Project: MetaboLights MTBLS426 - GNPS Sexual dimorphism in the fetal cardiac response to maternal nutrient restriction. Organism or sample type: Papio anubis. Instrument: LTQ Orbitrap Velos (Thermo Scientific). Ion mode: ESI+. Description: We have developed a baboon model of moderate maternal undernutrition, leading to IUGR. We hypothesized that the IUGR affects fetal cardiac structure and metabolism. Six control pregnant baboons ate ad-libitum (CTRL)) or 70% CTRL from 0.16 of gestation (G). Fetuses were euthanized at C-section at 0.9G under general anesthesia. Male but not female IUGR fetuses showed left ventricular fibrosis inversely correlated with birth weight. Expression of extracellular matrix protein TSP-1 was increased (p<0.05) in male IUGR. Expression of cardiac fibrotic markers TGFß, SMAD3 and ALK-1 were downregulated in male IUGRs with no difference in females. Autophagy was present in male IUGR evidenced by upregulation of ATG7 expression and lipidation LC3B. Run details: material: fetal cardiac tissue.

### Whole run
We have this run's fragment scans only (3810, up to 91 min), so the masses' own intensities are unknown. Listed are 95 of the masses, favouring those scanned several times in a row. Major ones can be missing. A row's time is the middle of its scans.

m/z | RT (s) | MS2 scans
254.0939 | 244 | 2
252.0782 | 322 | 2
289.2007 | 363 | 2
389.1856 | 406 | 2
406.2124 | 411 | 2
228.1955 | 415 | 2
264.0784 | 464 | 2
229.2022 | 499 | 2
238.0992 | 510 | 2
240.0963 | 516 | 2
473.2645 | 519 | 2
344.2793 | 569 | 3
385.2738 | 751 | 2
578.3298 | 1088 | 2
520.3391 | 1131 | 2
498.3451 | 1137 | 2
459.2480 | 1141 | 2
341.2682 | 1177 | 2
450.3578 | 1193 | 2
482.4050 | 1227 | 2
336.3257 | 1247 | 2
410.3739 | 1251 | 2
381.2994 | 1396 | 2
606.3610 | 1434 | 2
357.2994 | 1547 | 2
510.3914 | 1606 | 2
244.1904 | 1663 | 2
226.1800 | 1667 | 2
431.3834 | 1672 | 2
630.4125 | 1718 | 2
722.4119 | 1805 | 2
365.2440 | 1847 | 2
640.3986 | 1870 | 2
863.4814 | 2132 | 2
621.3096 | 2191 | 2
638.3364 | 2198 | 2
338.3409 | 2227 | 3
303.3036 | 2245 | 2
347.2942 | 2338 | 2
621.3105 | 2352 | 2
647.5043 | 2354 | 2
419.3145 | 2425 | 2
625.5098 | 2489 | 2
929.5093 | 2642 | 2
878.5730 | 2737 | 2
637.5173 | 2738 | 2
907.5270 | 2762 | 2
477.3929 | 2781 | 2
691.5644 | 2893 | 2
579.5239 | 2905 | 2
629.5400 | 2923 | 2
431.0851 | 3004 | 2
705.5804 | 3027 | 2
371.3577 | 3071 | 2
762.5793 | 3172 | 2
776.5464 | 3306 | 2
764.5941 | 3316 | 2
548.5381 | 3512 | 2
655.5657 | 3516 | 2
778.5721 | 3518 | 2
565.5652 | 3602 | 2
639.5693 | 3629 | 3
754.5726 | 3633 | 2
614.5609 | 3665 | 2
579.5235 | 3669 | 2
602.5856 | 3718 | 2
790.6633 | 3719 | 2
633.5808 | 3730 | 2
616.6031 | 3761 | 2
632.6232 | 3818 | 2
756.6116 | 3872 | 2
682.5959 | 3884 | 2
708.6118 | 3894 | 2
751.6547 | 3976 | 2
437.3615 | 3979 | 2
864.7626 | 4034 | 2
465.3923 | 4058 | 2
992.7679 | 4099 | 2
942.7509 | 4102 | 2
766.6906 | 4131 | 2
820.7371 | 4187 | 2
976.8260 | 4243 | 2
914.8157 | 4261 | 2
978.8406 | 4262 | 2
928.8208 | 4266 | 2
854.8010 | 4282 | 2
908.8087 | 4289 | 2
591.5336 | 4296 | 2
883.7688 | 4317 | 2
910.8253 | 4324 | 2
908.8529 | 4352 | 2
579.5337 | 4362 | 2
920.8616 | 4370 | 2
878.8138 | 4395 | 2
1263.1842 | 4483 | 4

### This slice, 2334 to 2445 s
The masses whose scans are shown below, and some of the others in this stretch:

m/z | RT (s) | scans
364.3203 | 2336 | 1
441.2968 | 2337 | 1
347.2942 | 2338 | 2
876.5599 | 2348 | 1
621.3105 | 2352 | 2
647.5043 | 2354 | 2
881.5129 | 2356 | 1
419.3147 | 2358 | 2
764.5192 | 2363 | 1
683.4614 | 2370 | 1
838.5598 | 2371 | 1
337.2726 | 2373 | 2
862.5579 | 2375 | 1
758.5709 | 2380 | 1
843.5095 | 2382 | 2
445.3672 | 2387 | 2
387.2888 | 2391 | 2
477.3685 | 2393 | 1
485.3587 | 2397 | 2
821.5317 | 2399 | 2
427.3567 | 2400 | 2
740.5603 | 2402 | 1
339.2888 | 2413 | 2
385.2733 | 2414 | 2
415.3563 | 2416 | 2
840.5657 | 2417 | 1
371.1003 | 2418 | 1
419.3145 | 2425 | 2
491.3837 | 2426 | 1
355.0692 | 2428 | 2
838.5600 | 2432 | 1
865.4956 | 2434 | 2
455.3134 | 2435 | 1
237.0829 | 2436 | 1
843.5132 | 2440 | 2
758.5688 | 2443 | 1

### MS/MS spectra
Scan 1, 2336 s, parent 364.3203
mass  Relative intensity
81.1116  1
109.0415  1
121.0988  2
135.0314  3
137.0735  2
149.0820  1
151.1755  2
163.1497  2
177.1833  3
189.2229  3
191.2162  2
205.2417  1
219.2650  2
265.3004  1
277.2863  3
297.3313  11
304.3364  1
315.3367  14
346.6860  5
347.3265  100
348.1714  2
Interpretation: Composition C23H42NO2+; not identified further. This scan alone may not settle the call. Much of the strong signal is not assigned to this ion.

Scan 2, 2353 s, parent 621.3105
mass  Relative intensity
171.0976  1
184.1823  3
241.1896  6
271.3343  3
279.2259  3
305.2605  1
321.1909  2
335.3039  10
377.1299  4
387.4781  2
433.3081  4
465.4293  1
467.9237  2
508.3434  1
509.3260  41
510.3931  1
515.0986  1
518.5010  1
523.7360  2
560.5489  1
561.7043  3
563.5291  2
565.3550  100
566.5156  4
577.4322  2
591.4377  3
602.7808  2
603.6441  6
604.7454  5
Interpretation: Composition C33H51O7P2+; not identified further. This scan alone may not settle the call. Much of the strong signal is not assigned to this ion.

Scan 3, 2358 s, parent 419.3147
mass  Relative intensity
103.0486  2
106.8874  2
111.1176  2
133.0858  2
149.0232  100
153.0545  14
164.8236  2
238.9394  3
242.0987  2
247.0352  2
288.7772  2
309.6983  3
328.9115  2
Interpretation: Composition C26H43O4+; not identified further. (p = 0.93).
Possible structures for C26H42O4 [M+H]+ (probability):
- Diisononyl phthalate, CC(C)CCCCCCOC(=O)c1ccccc1C(=O)OCCCCCCC(C)C, p=9%
- Octyl decyl phthalate, CCCCCCCCCCOC(=O)c1ccccc1C(=O)OCCCCCCCC, p=7%
- 2-O-(5-methylhexyl) 1-O-undecyl benzene-1,2-dicarboxylate, CCCCCCCCCCCOC(=O)c1ccccc1C(=O)OCCCCC(C)C, p=5%
- 1-O-dodecyl 2-O-(4-methylpentyl) benzene-1,2-dicarboxylate, CCCCCCCCCCCCOC(=O)c1ccccc1C(=O)OCCCC(C)C, p=5%
- Dinonyl phthalate, CCCCCCCCCOC(=O)c1ccccc1C(=O)OCCCCCCCCC, p=5%
- something else, p=69%
Assigned peaks:
- 149.0232 C8H5O3+
- 153.0545 C8H9O3+

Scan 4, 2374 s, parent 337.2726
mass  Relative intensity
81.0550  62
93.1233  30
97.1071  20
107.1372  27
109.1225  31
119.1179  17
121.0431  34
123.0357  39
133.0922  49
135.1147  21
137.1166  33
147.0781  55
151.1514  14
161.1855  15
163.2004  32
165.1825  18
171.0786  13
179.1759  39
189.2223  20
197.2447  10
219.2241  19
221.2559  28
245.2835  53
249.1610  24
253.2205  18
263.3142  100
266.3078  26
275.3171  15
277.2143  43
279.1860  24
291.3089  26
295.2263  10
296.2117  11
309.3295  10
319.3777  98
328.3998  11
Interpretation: Composition C21H37O3+; not identified further. This scan alone may not settle the call. Much of the strong signal is not assigned to this ion.

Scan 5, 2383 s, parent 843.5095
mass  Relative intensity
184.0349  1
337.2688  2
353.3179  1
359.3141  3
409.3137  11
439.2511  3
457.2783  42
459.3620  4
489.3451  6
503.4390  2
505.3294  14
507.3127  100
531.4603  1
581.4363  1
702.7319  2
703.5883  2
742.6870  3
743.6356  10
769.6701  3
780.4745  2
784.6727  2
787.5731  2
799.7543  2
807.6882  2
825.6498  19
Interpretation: Best ion formula, uncertain: C46H77NaO10P+. This scan alone may not settle the call.

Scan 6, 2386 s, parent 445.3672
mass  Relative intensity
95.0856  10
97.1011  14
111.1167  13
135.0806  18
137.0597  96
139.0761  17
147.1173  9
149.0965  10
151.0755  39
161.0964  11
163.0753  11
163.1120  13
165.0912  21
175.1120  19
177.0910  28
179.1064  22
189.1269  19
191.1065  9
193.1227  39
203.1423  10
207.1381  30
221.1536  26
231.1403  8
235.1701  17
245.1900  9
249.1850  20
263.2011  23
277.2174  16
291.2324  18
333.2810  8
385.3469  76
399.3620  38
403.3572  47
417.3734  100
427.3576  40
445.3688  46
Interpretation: Composition C29H49O3+; not identified further. (p = 0.97).
Assigned peaks:
- 95.0856 C7H11+
- 97.1011 C7H13+
- 111.1167 C8H15+
- 135.0806 C9H11O+
- 137.0597 C8H9O2+
- 139.0761 C8H11O2+
- 147.1173 C11H15+
- 149.0965 C10H13O+
- 151.0755 C9H11O2+
- 161.0964 C11H13O+
- 163.0753 C10H11O2+
- 163.1120 C11H15O+
- 165.0912 C10H13O2+
- 175.1120 C12H15O+
- 177.0910 C11H13O2+
- 179.1064 C11H15O2+
- 189.1269 C13H17O+
- 191.1065 C12H15O2+
- 193.1227 C12H17O2+
- 203.1423 C14H19O+
- 207.1381 C13H19O2+
- 221.1536 C14H21O2+
- 235.1701 C15H23O2+
- 245.1900 C17H25O+
- 249.1850 C16H25O2+
- 263.2011 C17H27O2+
- 277.2174 C18H29O2+
- 291.2324 C19H31O2+
- 385.3469 C27H45O+ (loss of C2H4O2)
- 399.3620 C28H47O+ (loss of CH2O2)
- 403.3572 C27H47O2+ (loss of C2H2O)
- 417.3734 C28H49O2+ (loss of CO)
- 427.3576 C29H47O2+ (loss of H2O)
- 445.3688 C29H49O3+ precursor

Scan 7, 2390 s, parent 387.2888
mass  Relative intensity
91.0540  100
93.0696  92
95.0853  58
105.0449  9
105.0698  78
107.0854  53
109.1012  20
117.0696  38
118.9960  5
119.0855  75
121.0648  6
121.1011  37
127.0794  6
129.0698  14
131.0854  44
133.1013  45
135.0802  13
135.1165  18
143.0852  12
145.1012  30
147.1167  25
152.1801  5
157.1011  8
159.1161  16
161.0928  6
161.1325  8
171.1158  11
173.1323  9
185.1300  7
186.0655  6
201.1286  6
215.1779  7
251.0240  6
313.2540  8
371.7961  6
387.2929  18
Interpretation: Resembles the [M+H]+ spectrum of *OCC1CO1 with * = one 20:4 acyl chain (m/z 361.2737); the precursor differs by +C2H2. Formula C25H38O3, [M+H]+. Likely change: C2H2 more (two carbons and a double bond). The formula is firmer than the structure.
Assigned peaks:
- 91.0540 C7H7+
- 93.0696 C7H9+
- 95.0853 C7H11+
- 105.0698 C8H9+
- 107.0854 C8H11+
- 109.1012 C8H13+
- 117.0696 C9H9+
- 119.0855 C9H11+
- 121.0648 C8H9O+
- 121.1011 C9H13+
- 129.0698 C10H9+
- 131.0854 C10H11+
- 133.1013 C10H13+
- 135.0802 C9H11O+
- 135.1165 C10H15+
- 143.0852 C11H11+
- 145.1012 C11H13+
- 147.1167 C11H15+
- 157.1011 C12H13+
- 159.1161 C12H15+
- 161.1325 C12H17+
- 171.1158 C13H15+
- 173.1323 C13H17+
- 387.2929 C25H39O3+ precursor

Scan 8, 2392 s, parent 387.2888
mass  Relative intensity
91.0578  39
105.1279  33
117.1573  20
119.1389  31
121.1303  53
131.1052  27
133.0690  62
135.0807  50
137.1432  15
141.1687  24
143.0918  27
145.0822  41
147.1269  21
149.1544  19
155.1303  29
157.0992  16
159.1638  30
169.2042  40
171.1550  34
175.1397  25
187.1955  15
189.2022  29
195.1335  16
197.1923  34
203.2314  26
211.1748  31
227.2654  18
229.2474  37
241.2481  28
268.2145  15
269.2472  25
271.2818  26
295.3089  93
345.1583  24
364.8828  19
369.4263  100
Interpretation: Best ion formula, uncertain: C25H39O3+. Much of the strong signal is not assigned to this ion.

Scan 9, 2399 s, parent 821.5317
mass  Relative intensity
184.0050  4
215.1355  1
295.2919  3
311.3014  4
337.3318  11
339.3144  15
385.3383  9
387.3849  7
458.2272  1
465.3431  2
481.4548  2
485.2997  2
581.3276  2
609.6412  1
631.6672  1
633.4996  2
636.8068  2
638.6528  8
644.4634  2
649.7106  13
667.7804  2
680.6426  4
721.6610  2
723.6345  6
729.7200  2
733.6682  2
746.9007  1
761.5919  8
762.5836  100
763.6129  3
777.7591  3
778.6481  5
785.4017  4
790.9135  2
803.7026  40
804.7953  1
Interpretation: Best ion formula, uncertain: C46H78O10P+. This ion alone may not settle the call. Much of the strong signal is not assigned to this ion.

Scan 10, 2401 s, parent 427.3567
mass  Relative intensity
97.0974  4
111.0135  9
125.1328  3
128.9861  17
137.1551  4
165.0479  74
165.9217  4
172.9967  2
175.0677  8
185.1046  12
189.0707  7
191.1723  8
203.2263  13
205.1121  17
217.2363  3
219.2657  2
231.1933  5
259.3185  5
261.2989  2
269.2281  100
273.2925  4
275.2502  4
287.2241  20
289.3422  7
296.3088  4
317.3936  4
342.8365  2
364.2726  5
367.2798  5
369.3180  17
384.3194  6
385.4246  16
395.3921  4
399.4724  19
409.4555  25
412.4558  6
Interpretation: Best ion formula, uncertain: C29H47O2+. This scan alone may not settle the call. Much of the strong signal is not assigned to this ion.

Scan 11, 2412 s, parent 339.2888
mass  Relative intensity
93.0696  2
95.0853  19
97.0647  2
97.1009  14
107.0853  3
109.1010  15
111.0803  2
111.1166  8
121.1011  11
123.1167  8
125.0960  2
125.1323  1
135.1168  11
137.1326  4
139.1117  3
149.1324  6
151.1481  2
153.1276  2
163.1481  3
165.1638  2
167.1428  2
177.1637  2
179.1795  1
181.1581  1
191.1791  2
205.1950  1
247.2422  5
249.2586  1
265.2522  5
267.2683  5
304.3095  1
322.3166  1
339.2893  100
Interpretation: Composition C21H39O3+; not identified further. (p = 1.00).
Assigned peaks:
- 93.0696 C7H9+
- 95.0853 C7H11+
- 97.0647 C6H9O+
- 97.1009 C7H13+
- 107.0853 C8H11+
- 109.1010 C8H13+
- 111.0803 C7H11O+
- 111.1166 C8H15+
- 121.1011 C9H13+
- 123.1167 C9H15+
- 125.0960 C8H13O+
- 125.1323 C9H17+
- 135.1168 C10H15+
- 137.1326 C10H17+
- 139.1117 C9H15O+
- 149.1324 C11H17+
- 151.1481 C11H19+
- 153.1276 C10H17O+
- 163.1481 C12H19+
- 165.1638 C12H21+
- 167.1428 C11H19O+
- 177.1637 C13H21+
- 181.1581 C12H21O+
- 191.1791 C14H23+
- 247.2422 C18H31+ (loss of C3H8O3)
- 249.2586 C18H33+ (loss of C3H6O3)
- 265.2522 C18H33O+ (loss of C3H6O2)
- 267.2683 C18H35O+ (loss of C3H4O2)
- 339.2893 C21H39O3+ precursor

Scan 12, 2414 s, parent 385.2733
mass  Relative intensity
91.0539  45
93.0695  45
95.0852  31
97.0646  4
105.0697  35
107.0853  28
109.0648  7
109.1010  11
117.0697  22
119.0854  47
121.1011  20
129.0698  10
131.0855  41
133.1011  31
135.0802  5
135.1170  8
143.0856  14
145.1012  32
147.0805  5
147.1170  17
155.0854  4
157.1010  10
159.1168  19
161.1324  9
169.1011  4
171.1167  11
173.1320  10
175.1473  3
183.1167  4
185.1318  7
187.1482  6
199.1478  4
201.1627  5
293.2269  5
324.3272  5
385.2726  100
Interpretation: Composition C25H37O3+; not identified further. (p = 1.00).
Assigned peaks:
- 91.0539 C7H7+
- 93.0695 C7H9+
- 95.0852 C7H11+
- 97.0646 C6H9O+
- 105.0697 C8H9+
- 107.0853 C8H11+
- 109.0648 C7H9O+
- 109.1010 C8H13+
- 117.0697 C9H9+
- 119.0854 C9H11+
- 121.1011 C9H13+
- 129.0698 C10H9+
- 131.0855 C10H11+
- 133.1011 C10H13+
- 135.0802 C9H11O+
- 135.1170 C10H15+
- 143.0856 C11H11+
- 145.1012 C11H13+
- 147.0805 C10H11O+
- 147.1170 C11H15+
- 155.0854 C12H11+
- 157.1010 C12H13+
- 159.1168 C12H15+
- 161.1324 C12H17+
- 169.1011 C13H13+
- 171.1167 C13H15+
- 173.1320 C13H17+
- 175.1473 C13H19+
- 183.1167 C14H15+
- 185.1318 C14H17+
- 187.1482 C14H19+
- 199.1478 C15H19+
- 201.1627 C15H21+
- 293.2269 C22H29+ (loss of C3H8O3)
- 385.2726 C25H37O3+ precursor

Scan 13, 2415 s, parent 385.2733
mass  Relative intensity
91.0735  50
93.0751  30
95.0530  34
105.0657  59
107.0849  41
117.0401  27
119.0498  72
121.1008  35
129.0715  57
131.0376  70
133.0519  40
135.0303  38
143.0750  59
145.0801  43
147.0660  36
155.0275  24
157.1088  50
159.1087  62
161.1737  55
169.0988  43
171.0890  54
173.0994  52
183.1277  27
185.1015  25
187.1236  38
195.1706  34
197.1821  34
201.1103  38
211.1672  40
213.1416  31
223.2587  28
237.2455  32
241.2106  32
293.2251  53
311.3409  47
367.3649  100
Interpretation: Best ion formula, uncertain: C25H37O3+. Much of the strong signal is not assigned to this ion.

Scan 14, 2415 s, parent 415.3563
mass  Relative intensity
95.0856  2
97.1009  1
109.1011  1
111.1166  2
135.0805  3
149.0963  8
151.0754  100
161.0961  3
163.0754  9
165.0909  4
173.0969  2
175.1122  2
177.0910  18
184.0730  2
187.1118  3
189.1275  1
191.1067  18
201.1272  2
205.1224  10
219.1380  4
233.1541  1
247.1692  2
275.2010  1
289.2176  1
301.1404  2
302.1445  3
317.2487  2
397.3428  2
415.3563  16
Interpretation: Composition C28H47O2+; not identified further. (p = 0.99).
Assigned peaks:
- 149.0963 C10H13O+
- 151.0754 C9H11O2+
- 163.0754 C10H11O2+
- 177.0910 C11H13O2+
- 191.1067 C12H15O2+
- 205.1224 C13H17O2+
- 219.1380 C14H19O2+
- 415.3563 C28H47O2+ precursor

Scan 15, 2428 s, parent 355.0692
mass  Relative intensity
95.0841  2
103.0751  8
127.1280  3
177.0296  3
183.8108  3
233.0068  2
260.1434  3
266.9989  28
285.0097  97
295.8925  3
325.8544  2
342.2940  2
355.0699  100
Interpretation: Reads as siloxane background ion. (p = 0.95)

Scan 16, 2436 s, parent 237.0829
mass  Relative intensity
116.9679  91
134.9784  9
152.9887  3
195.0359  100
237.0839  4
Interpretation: Reads as inorganic or metal-containing ion. (p = 0.93)

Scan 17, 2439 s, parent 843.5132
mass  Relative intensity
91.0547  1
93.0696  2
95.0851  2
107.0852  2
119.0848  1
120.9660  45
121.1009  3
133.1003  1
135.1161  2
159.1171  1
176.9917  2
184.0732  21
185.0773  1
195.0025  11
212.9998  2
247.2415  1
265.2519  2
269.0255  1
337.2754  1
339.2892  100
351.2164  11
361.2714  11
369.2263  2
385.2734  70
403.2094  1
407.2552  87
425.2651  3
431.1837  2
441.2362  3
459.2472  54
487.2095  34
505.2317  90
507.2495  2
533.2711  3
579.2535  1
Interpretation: Best ion formula, uncertain: C46H77NaO10P+.
Assigned peaks:
- 195.0025 C3H9NaO6P+
- 339.2892 C21H39O3+
- 351.2164 C20H31O5+
- 361.2714 C21H38NaO3+
- 385.2734 C25H37O3+
- 459.2472 C21H41NaO7P+
- 487.2095 C23H36O9P+
- 505.2317 C25H39NaO7P+

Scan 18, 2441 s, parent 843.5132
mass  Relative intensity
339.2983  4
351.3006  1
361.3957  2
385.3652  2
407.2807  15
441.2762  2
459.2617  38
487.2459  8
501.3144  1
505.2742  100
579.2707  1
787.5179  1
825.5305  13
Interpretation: Best ion formula, uncertain: C46H77NaO10P+. This scan alone may not settle the call.

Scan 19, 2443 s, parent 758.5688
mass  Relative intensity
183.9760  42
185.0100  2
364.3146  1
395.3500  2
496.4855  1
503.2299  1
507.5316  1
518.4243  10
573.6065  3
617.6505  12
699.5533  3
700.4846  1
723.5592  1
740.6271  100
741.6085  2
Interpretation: Best ion formula, uncertain: C42H81NO8P+. Much of the strong signal is not assigned to this ion.

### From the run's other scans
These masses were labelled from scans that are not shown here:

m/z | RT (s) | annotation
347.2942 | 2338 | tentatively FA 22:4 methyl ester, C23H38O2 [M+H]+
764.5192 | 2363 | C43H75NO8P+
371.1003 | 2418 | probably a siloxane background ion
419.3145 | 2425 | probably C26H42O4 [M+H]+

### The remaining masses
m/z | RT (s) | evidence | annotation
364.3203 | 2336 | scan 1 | probably C23H42NO2+ (the spectrum may be mixed)
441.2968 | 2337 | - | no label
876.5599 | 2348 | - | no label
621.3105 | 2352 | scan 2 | probably C33H51O7P2+ (the spectrum may be mixed)
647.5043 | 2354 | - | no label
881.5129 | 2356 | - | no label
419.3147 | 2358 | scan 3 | C26H43O4+
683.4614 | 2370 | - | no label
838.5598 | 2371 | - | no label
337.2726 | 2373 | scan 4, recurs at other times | probably C21H37O3+ (the spectrum may be mixed) (perhaps background, or a peak's tail)
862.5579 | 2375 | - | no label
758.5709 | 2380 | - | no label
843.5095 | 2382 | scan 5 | tentatively C46H77NaO10P+
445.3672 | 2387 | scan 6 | C29H49O3+
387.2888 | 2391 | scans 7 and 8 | probably C25H38O3 [M+H]+
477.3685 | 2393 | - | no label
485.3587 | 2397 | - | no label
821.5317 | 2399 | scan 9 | tentatively C46H78O10P+ (the spectrum may be mixed)
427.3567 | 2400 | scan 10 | tentatively C29H47O2+ (the spectrum may be mixed)
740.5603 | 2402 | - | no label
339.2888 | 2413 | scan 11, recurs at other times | C21H39O3+ (perhaps background, or a peak's tail)
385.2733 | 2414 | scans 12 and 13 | C25H37O3+
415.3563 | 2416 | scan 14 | C28H47O2+
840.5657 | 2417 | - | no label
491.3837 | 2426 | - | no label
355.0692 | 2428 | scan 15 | probably a siloxane background ion
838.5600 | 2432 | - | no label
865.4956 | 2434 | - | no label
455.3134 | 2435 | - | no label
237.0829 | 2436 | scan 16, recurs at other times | probably an inorganic or metal-containing ion (perhaps background, or a peak's tail)
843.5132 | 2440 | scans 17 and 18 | tentatively C46H77NaO10P+
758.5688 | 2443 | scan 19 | tentatively C42H81NO8P+ (the spectrum may be mixed)